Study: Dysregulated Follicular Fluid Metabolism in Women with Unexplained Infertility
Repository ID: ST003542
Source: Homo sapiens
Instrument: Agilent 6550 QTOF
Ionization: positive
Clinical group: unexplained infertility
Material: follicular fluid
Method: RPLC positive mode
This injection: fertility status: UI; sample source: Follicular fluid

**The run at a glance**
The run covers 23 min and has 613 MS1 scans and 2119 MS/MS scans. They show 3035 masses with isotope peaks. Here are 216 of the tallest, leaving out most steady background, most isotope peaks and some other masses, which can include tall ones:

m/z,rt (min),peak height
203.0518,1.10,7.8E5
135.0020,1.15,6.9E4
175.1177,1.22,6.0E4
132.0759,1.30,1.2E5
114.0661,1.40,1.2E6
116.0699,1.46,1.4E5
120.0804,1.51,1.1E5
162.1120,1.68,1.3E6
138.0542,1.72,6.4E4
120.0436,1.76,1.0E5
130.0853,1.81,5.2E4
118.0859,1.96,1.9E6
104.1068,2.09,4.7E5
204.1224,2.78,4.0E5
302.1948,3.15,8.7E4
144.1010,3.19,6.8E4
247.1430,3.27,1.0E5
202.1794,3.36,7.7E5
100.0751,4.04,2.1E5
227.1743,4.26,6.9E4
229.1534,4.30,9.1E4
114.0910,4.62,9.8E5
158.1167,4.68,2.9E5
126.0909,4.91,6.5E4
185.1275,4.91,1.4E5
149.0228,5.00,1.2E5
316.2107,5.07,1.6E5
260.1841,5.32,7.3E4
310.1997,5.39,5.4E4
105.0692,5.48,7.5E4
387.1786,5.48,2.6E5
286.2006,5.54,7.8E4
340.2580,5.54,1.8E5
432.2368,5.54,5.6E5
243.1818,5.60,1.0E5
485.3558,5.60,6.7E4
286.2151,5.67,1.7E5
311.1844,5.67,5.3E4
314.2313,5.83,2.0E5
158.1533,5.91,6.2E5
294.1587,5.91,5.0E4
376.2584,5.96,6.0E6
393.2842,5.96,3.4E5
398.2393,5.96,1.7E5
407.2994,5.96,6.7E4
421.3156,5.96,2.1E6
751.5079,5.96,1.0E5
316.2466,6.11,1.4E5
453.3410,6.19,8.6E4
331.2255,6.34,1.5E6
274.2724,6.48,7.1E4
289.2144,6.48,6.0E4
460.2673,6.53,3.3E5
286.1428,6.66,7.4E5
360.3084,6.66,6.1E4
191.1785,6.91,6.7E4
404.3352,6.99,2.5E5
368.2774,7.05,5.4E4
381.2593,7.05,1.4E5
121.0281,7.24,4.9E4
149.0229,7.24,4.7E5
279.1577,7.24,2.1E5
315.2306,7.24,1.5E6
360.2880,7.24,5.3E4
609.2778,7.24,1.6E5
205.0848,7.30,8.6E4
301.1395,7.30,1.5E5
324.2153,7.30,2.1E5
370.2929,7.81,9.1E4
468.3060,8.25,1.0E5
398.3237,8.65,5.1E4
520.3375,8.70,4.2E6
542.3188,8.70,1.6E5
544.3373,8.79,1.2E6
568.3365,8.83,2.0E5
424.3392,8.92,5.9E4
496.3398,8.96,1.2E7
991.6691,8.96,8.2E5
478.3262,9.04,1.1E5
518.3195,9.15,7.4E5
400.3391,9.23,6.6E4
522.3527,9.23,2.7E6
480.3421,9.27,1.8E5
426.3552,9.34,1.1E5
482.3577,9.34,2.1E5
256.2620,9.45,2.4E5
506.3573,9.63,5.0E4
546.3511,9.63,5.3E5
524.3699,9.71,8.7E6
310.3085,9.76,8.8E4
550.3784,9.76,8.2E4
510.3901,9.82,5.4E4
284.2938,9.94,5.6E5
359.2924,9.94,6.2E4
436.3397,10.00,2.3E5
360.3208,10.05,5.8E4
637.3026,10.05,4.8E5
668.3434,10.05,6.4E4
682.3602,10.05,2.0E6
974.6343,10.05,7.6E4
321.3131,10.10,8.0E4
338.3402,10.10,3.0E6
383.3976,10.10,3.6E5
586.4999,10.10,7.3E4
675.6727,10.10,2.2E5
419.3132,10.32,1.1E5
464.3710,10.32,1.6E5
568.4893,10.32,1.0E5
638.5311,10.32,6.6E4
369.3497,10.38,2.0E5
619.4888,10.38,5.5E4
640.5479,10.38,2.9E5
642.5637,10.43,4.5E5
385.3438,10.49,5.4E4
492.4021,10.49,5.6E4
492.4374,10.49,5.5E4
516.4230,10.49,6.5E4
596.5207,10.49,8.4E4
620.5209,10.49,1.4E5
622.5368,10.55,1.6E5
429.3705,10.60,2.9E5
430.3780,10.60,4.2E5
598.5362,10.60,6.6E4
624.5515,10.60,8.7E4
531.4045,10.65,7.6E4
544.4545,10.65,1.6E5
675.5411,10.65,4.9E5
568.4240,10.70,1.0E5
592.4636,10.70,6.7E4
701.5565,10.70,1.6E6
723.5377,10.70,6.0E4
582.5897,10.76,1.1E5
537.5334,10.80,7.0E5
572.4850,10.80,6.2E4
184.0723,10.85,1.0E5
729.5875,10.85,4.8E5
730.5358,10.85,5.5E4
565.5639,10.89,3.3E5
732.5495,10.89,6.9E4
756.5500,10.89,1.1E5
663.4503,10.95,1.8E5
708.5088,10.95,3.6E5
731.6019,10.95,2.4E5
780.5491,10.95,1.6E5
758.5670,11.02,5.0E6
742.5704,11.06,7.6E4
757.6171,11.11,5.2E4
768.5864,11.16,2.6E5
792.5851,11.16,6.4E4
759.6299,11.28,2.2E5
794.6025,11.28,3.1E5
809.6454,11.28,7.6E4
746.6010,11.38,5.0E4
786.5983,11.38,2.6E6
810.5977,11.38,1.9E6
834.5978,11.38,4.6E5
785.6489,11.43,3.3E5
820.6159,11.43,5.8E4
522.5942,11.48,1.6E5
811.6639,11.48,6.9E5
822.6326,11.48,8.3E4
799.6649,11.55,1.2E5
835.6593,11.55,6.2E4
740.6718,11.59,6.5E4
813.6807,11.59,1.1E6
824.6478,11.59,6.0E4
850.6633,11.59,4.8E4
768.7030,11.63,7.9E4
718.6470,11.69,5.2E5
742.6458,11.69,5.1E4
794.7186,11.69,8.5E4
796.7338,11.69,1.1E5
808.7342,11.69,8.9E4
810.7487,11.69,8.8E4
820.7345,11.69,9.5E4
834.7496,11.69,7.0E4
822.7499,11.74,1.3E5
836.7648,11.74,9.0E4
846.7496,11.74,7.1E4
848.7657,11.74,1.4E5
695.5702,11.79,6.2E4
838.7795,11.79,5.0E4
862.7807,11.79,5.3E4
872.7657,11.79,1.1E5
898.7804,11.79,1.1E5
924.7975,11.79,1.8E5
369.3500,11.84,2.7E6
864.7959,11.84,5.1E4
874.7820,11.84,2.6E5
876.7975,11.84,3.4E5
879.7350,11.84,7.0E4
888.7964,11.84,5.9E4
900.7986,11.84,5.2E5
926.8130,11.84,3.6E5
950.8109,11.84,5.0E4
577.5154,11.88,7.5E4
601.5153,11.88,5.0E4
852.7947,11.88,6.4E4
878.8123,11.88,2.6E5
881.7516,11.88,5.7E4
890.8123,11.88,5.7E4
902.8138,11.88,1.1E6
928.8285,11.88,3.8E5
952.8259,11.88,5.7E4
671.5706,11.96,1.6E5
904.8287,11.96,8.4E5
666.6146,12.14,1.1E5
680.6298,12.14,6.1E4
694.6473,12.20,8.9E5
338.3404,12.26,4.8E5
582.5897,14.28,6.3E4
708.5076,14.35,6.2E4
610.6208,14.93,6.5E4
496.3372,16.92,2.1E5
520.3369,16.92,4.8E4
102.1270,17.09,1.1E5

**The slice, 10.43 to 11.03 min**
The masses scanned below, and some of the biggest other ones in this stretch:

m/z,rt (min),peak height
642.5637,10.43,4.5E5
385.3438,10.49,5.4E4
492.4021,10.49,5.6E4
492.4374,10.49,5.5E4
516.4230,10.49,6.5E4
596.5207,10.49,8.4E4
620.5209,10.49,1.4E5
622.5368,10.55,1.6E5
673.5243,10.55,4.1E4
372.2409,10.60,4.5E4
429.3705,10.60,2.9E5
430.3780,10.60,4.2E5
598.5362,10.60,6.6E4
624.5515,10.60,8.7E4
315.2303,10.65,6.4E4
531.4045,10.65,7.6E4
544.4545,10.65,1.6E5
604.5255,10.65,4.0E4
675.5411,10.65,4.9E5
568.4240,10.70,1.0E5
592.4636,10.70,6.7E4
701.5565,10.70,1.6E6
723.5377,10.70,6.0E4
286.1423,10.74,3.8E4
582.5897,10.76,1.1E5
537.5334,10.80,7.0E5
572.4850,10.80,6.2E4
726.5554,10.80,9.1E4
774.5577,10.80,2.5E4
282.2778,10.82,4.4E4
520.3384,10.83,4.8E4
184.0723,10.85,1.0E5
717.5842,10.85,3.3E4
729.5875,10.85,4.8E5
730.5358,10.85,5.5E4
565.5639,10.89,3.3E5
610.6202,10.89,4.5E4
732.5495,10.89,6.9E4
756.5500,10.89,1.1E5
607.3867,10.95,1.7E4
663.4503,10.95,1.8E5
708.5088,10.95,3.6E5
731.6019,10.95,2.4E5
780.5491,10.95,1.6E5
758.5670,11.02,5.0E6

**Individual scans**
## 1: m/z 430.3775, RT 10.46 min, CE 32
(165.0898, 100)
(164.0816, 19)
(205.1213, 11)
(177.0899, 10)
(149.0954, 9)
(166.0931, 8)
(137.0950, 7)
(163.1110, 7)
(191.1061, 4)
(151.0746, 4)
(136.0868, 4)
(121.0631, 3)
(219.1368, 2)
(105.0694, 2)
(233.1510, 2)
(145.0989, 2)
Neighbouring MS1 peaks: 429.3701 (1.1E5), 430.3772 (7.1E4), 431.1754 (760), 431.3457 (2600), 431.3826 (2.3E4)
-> Low-mass fragments fit 163.1110 C11H15O+, 149.0954 C10H13O+, 137.0950 C9H13O+.

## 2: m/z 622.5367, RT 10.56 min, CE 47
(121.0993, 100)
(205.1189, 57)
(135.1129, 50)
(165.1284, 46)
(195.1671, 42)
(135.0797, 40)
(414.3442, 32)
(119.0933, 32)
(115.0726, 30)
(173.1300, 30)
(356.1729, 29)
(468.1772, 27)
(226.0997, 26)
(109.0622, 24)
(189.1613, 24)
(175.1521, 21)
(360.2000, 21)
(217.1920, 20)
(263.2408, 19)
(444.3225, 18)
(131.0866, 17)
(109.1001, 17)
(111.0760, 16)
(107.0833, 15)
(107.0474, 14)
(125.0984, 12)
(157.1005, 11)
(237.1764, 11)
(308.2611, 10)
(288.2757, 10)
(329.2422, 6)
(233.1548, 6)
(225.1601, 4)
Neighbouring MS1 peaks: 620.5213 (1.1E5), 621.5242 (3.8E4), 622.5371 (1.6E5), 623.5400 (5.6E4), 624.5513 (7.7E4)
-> Low-mass fragments fit 157.1005 C12H13+, 135.0797 C9H11O+, 109.1001 C8H13+.

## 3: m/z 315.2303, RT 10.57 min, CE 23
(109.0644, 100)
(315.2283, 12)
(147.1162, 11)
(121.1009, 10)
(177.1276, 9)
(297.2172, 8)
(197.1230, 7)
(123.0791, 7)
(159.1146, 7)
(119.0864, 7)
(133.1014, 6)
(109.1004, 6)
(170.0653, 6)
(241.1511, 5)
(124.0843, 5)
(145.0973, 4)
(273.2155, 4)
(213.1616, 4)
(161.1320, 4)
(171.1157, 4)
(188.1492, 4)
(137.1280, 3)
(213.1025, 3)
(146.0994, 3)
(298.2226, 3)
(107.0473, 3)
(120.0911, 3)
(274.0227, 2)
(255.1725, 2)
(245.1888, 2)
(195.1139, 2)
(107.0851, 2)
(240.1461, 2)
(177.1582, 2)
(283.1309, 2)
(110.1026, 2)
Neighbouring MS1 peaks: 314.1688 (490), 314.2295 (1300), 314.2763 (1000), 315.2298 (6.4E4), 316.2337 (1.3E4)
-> Tentatively progesterone, CC(=O)C1CCC2C3CCC4=CC(=O)CCC4(C)C3CCC12C or a related isomer (C21H30O2, [M+H]+). The call may need more than this one scan.
Possible structures for C21H30O2 [M+H]+ (probability): progesterone, CC(=O)C1CCC2C3CCC4=CC(=O)CCC4(C)C3CCC12C (0.43) | C=C1CCC(O)CC1=CC=C1CCCC2(C)C(C(C)=O)CCC12 (0.06) | CC(=O)C1CCC2C1CCC1(C)C2CCC2=CC(=O)CCC21C (0.05) | CC(C)C12CCC3C(CCC4=CC(=O)CCC43C)C1CCC2=O (0.03) | none of these (0.43)
Assigned peaks: 315.2283 = C21H31O2+ precursor | 213.1616 = C16H21+ | 161.1320 = C12H17+ | 147.1162 = C11H15+ | 123.0791 = C8H11O+ | 121.1009 = C9H13+ | 109.1004 = C8H13+ | 109.0644 = C7H9O+

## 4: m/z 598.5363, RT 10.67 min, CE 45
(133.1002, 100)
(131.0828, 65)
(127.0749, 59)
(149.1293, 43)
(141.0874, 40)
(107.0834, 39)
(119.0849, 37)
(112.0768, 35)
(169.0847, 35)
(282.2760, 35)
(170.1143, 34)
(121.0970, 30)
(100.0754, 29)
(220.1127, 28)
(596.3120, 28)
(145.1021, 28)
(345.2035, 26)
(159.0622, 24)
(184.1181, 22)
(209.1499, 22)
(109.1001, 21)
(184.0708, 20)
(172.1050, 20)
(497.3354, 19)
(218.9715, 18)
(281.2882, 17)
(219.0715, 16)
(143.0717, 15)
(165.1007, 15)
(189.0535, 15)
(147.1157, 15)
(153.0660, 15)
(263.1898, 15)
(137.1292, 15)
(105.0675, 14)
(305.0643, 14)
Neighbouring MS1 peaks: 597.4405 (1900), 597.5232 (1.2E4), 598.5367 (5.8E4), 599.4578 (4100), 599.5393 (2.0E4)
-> Low-mass fragments fit 147.1157 C11H15+, 133.1002 C10H13+, 127.0749 C7H11O2+, 121.0970 C4H13N2O2+, 119.0849 C9H11+, 109.1001 C8H13+, 100.0754 C5H10NO+.

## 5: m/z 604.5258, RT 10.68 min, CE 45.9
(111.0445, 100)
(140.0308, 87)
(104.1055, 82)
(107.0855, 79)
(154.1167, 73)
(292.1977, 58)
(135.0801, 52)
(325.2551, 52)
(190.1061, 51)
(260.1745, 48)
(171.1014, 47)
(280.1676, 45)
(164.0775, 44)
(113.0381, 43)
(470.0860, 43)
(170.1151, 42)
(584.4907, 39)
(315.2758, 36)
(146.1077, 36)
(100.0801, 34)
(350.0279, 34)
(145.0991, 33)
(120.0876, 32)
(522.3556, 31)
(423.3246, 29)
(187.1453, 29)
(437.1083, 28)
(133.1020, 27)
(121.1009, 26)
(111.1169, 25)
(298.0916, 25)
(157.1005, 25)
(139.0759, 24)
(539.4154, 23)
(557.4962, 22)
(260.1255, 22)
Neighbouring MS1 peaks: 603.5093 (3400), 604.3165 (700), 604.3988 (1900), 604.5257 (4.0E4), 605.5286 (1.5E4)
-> Low-mass fragments fit 157.1005 C12H13+, 135.0801 C9H11O+, 121.1009 C9H13+, 113.0381 C9H5+, 107.0855 C8H11+.

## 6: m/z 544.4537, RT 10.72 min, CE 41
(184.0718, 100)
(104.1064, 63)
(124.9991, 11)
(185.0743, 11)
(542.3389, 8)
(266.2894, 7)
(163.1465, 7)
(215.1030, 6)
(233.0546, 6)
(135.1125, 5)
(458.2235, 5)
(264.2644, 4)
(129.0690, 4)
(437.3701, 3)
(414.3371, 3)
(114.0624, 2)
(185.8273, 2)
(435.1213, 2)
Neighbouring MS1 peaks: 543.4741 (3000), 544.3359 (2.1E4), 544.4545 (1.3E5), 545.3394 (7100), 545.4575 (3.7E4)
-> Low-mass fragments fit 163.1465 C12H19+, 135.1125 C5H15N2O2+, 104.1064 C5H14NO+.

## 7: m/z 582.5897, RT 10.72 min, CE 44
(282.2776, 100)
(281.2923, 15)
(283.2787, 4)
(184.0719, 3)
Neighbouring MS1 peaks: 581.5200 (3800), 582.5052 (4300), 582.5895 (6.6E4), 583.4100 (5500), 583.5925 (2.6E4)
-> Tentative composition C36H76N3O2+.
Possible structures for C36H72N2O2 [M+NH4]+ (probability): N-[2-(hexadecanoylamino)ethyl]octadecanamide, CCCCCCCCCCCCCCCCCC(=O)NCCNC(=O)CCCCCCCCCCCCCCC (0.43) | none of these (0.57)
Assigned peaks: 282.2776 = C18H36NO+ | 281.2923 = C18H37N2+

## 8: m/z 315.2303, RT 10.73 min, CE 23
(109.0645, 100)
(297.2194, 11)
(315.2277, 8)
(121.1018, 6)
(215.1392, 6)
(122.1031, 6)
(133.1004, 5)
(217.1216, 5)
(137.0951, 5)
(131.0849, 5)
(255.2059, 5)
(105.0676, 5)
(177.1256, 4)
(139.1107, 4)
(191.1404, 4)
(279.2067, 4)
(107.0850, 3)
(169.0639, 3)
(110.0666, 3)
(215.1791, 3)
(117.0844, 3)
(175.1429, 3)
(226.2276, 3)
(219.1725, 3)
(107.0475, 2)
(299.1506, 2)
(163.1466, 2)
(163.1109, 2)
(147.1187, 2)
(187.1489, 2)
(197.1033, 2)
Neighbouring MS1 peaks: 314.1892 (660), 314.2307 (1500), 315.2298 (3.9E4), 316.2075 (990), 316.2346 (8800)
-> Tentatively progesterone, CC(=O)C1CCC2C3CCC4=CC(=O)CCC4(C)C3CCC12C (C21H30O2, [M+H]+).
Possible structures for C21H30O2 [M+H]+ (probability): progesterone, CC(=O)C1CCC2C3CCC4=CC(=O)CCC4(C)C3CCC12C (0.56) | C=C1CCC(O)CC1=CC=C1CCCC2(C)C(C(C)=O)CCC12 (0.08) | CC(=O)C1CCC2C1CCC1(C)C2CCC2=CC(=O)CCC21C (0.07) | CC(C)C12CCC3C(CCC4=CC(=O)CCC43C)C1CCC2=O (0.04) | none of these (0.25)
Assigned peaks: 315.2277 = C21H31O2+ precursor | 297.2194 = C21H29O+ (loss of H2O) | 217.1216 = C14H17O2+ (loss of C7H14) | 177.1256 = C12H17O+ | 137.0951 = C9H13O+ | 133.1004 = C10H13+ | 131.0849 = C10H11+ | 109.0645 = C7H9O+

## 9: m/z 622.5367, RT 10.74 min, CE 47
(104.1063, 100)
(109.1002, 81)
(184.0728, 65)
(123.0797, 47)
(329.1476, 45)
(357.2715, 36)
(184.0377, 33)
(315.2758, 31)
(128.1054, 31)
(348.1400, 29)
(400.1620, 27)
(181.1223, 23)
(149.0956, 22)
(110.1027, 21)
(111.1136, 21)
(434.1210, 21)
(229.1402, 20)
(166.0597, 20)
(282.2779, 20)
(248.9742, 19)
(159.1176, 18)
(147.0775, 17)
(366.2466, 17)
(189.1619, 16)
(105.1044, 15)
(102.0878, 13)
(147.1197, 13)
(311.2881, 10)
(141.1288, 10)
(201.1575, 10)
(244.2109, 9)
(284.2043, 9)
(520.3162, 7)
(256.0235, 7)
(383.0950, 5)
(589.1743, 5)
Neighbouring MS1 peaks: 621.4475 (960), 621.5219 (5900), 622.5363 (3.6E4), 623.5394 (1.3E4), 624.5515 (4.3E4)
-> Low-mass fragments fit 149.0956 C10H13O+, 123.0797 C8H11O+, 109.1002 C8H13+, 104.1063 C5H14NO+.

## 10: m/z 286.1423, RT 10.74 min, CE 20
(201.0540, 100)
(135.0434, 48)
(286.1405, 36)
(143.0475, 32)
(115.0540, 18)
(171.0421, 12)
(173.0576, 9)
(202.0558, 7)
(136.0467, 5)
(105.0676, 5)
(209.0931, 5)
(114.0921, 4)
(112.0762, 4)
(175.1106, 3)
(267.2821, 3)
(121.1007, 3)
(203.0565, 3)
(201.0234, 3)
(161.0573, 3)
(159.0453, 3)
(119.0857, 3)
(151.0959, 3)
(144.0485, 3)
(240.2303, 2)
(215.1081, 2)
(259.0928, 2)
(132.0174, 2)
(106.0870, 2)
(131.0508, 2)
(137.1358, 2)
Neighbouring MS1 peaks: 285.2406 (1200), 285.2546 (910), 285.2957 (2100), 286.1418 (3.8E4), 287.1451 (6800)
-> Tentative composition C17H20NO3+. The call may need more than this one scan.
Assigned peaks: 286.1405 = C17H20NO3+ precursor | 201.0540 = C12H9O3+ (loss of C5H11N) | 171.0421 = C11H7O2+ | 143.0475 = C10H7O+ | 135.0434 = C8H7O2+ | 115.0540 = C9H7+

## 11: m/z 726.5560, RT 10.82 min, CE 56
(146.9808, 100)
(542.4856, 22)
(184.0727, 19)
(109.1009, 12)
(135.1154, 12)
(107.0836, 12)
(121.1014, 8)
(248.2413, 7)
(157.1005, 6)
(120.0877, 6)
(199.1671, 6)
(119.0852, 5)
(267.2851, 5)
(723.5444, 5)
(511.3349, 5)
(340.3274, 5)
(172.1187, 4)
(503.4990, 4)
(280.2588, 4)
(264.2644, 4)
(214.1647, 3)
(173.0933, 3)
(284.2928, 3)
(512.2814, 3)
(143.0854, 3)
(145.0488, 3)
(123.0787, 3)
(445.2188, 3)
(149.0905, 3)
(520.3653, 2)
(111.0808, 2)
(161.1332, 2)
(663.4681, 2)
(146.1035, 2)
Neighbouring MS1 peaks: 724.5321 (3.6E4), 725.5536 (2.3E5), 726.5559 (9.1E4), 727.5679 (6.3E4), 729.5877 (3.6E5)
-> Low-mass fragments fit 157.1005 C12H13+, 135.1154 C10H15+, 119.0852 C9H11+, 109.1009 C8H13+.

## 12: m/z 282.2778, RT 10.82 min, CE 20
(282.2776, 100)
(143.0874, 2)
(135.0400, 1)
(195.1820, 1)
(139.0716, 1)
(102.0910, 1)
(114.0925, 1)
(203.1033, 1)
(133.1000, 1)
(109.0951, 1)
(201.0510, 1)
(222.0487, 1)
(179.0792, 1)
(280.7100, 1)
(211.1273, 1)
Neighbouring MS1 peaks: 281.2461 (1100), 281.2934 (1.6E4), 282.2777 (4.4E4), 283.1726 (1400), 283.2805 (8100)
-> Tentative composition C18H36NO+. May be an in-source fragment.

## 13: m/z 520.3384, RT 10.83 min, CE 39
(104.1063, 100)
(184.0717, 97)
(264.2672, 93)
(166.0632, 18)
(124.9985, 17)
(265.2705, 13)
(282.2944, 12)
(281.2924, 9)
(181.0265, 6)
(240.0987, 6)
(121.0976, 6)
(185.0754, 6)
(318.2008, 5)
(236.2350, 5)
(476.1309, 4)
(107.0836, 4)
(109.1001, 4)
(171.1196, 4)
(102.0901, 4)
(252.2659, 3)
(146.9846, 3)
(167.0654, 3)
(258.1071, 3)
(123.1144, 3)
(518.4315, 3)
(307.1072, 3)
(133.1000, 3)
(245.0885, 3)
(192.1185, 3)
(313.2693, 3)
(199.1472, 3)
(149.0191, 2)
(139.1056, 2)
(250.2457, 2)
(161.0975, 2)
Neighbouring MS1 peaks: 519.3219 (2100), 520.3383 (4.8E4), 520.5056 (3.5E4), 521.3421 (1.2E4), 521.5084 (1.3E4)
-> Tentative composition C26H51NO7P+. Class: Glycerophospholipids.
Assigned peaks: 264.2672 = C18H34N+ | 240.0987 = C8H19NO5P+ | 236.2350 = C16H30N+ | 184.0717 = C5H15NO4P+ | 166.0632 = C12H8N+ | 124.9985 = C2H6O4P+ | 109.1001 = C8H13+ | 104.1063 = C5H14NO+

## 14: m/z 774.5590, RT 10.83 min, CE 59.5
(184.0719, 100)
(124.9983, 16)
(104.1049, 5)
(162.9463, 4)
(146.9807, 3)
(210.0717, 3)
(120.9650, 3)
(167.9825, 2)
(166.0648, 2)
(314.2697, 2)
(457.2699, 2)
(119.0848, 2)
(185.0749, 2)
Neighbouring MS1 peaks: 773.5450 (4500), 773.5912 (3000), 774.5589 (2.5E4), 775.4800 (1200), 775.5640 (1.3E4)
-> Likely formula C42H80NO9P ([M+H]+, ion C42H81NO9P+).
Assigned peaks: 184.0719 = C5H15NO4P+ | 124.9983 = C2H6O4P+

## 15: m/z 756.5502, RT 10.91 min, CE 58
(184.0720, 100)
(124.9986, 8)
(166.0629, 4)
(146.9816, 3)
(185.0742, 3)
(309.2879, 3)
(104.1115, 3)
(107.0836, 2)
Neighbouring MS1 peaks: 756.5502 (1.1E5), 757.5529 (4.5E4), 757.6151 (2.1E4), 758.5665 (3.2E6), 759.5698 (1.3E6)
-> Tentative composition C42H79NO8P+. Another ion of the same compound would help confirm this.
Assigned peaks: 184.0720 = C5H15NO4P+ | 124.9986 = C2H6O4P+

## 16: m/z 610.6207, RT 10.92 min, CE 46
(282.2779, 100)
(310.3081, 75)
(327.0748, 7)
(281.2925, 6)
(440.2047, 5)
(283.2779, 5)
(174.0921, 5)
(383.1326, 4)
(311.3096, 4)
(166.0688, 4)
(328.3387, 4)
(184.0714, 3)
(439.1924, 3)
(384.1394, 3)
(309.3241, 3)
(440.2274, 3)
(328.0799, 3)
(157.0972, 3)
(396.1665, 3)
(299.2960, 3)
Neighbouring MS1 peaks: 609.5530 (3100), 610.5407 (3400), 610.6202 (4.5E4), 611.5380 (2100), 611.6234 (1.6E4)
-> Tentative formulas, best first: C38H80N3O2+ 0.39.

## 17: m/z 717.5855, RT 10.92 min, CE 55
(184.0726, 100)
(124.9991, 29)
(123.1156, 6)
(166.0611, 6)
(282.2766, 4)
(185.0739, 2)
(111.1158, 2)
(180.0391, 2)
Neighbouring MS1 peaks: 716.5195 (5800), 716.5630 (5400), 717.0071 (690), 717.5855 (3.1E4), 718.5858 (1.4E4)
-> sphingomyelin; SM 35:1;O2; C40H81N2O6P; [M+H]+.
Assigned peaks: 184.0726 = C5H15NO4P+ | 166.0611 = C5H13NO3P+ | 124.9991 = C2H6O4P+ | 123.1156 = C9H15+

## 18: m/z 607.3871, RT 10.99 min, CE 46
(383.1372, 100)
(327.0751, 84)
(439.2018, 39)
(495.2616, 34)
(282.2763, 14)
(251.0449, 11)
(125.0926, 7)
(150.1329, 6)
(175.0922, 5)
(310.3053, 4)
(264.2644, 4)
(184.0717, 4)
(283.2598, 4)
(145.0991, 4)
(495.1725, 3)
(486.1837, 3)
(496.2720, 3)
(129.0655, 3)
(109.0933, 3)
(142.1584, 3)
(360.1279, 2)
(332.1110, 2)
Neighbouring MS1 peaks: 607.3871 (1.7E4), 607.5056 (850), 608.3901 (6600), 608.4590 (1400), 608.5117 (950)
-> Likely formula C38H55O4P ([M+H]+, ion C38H56O4P+). Class: Organic phosphoric acids and derivatives.
Possible structures for C38H55O4P [M+H]+ (probability): CC(C)(C)c1ccc(OP(=O)(Oc2ccc(C(C)(C)C)cc2C(C)(C)C)Oc2ccc(C(C)(C)C)cc2C(C)(C)C)cc1 (in silico) (0.16) | (2-tert-butylphenyl) bis(2,4-ditert-butylphenyl) phosphate, CC(C)(C)c1ccc(OP(=O)(Oc2ccccc2C(C)(C)C)Oc2ccc(C(C)(C)C)cc2C(C)(C)C)c(C(C)(C)C)c1 (0.05) | none of these (0.79)
Assigned peaks: 495.2616 = C30H40O4P+ | 439.2018 = C26H32O4P+ | 383.1372 = C22H24O4P+ | 327.0751 = C18H16O4P+ | 251.0449 = C12H12O4P+

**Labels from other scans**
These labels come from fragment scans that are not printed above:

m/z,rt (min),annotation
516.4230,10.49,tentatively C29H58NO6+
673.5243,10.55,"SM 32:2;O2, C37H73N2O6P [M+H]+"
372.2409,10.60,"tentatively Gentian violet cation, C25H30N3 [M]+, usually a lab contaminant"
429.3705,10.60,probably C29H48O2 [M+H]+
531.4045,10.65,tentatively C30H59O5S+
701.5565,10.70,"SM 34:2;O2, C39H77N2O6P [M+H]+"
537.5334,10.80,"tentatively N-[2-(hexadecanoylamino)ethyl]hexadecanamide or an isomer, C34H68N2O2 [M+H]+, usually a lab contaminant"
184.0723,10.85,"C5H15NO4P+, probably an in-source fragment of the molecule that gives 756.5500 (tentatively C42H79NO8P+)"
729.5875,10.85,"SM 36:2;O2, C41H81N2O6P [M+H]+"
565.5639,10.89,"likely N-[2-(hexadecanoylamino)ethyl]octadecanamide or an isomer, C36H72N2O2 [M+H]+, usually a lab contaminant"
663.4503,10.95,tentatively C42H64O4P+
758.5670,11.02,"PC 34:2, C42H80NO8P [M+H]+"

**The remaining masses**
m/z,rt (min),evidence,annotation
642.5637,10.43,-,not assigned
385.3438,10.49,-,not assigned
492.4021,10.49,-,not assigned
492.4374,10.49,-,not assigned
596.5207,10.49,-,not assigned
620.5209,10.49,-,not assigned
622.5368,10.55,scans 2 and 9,not assigned
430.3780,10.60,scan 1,not assigned
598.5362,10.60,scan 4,not assigned
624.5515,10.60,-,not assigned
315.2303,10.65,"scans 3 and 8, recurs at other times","tentatively progesterone or an isomer, C21H30O2 [M+H]+ (perhaps background, or a peak's tail)"
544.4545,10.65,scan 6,not assigned
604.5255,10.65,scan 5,not assigned
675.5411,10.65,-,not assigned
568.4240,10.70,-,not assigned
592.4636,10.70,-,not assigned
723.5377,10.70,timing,probably [M+Na]+ of the molecule that gives 701.5565 (SM 34:2;O2)
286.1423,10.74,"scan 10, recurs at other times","tentatively C17H20NO3+ (perhaps background, or a peak's tail)"
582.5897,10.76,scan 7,tentatively C36H76N3O2+
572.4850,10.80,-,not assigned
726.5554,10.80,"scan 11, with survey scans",probably an isotope peak of 725.5530
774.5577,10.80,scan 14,probably C42H80NO9P [M+H]+
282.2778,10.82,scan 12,tentatively C18H36NO+
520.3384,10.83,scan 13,tentatively C26H51NO7P+
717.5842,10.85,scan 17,"SM 35:1;O2, C40H81N2O6P [M+H]+"
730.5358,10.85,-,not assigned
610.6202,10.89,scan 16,not assigned
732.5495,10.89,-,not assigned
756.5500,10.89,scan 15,tentatively C42H79NO8P+
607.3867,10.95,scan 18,probably C38H55O4P [M+H]+
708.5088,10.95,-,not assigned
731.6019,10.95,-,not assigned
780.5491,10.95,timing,probably [M+Na]+ of the molecule that gives 758.5670 (PC 34:2)

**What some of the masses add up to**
- At 10.70 min, 2 masses probably come from one molecule, SM 34:2;O2 (C39H77N2O6P): 701.5565 [M+H]+ and 723.5377 [M+Na]+.
- At 11.02 min, 2 masses probably come from one molecule, PC 34:2 (C42H80NO8P): 758.5670 [M+H]+ and 780.5491 [M+Na]+.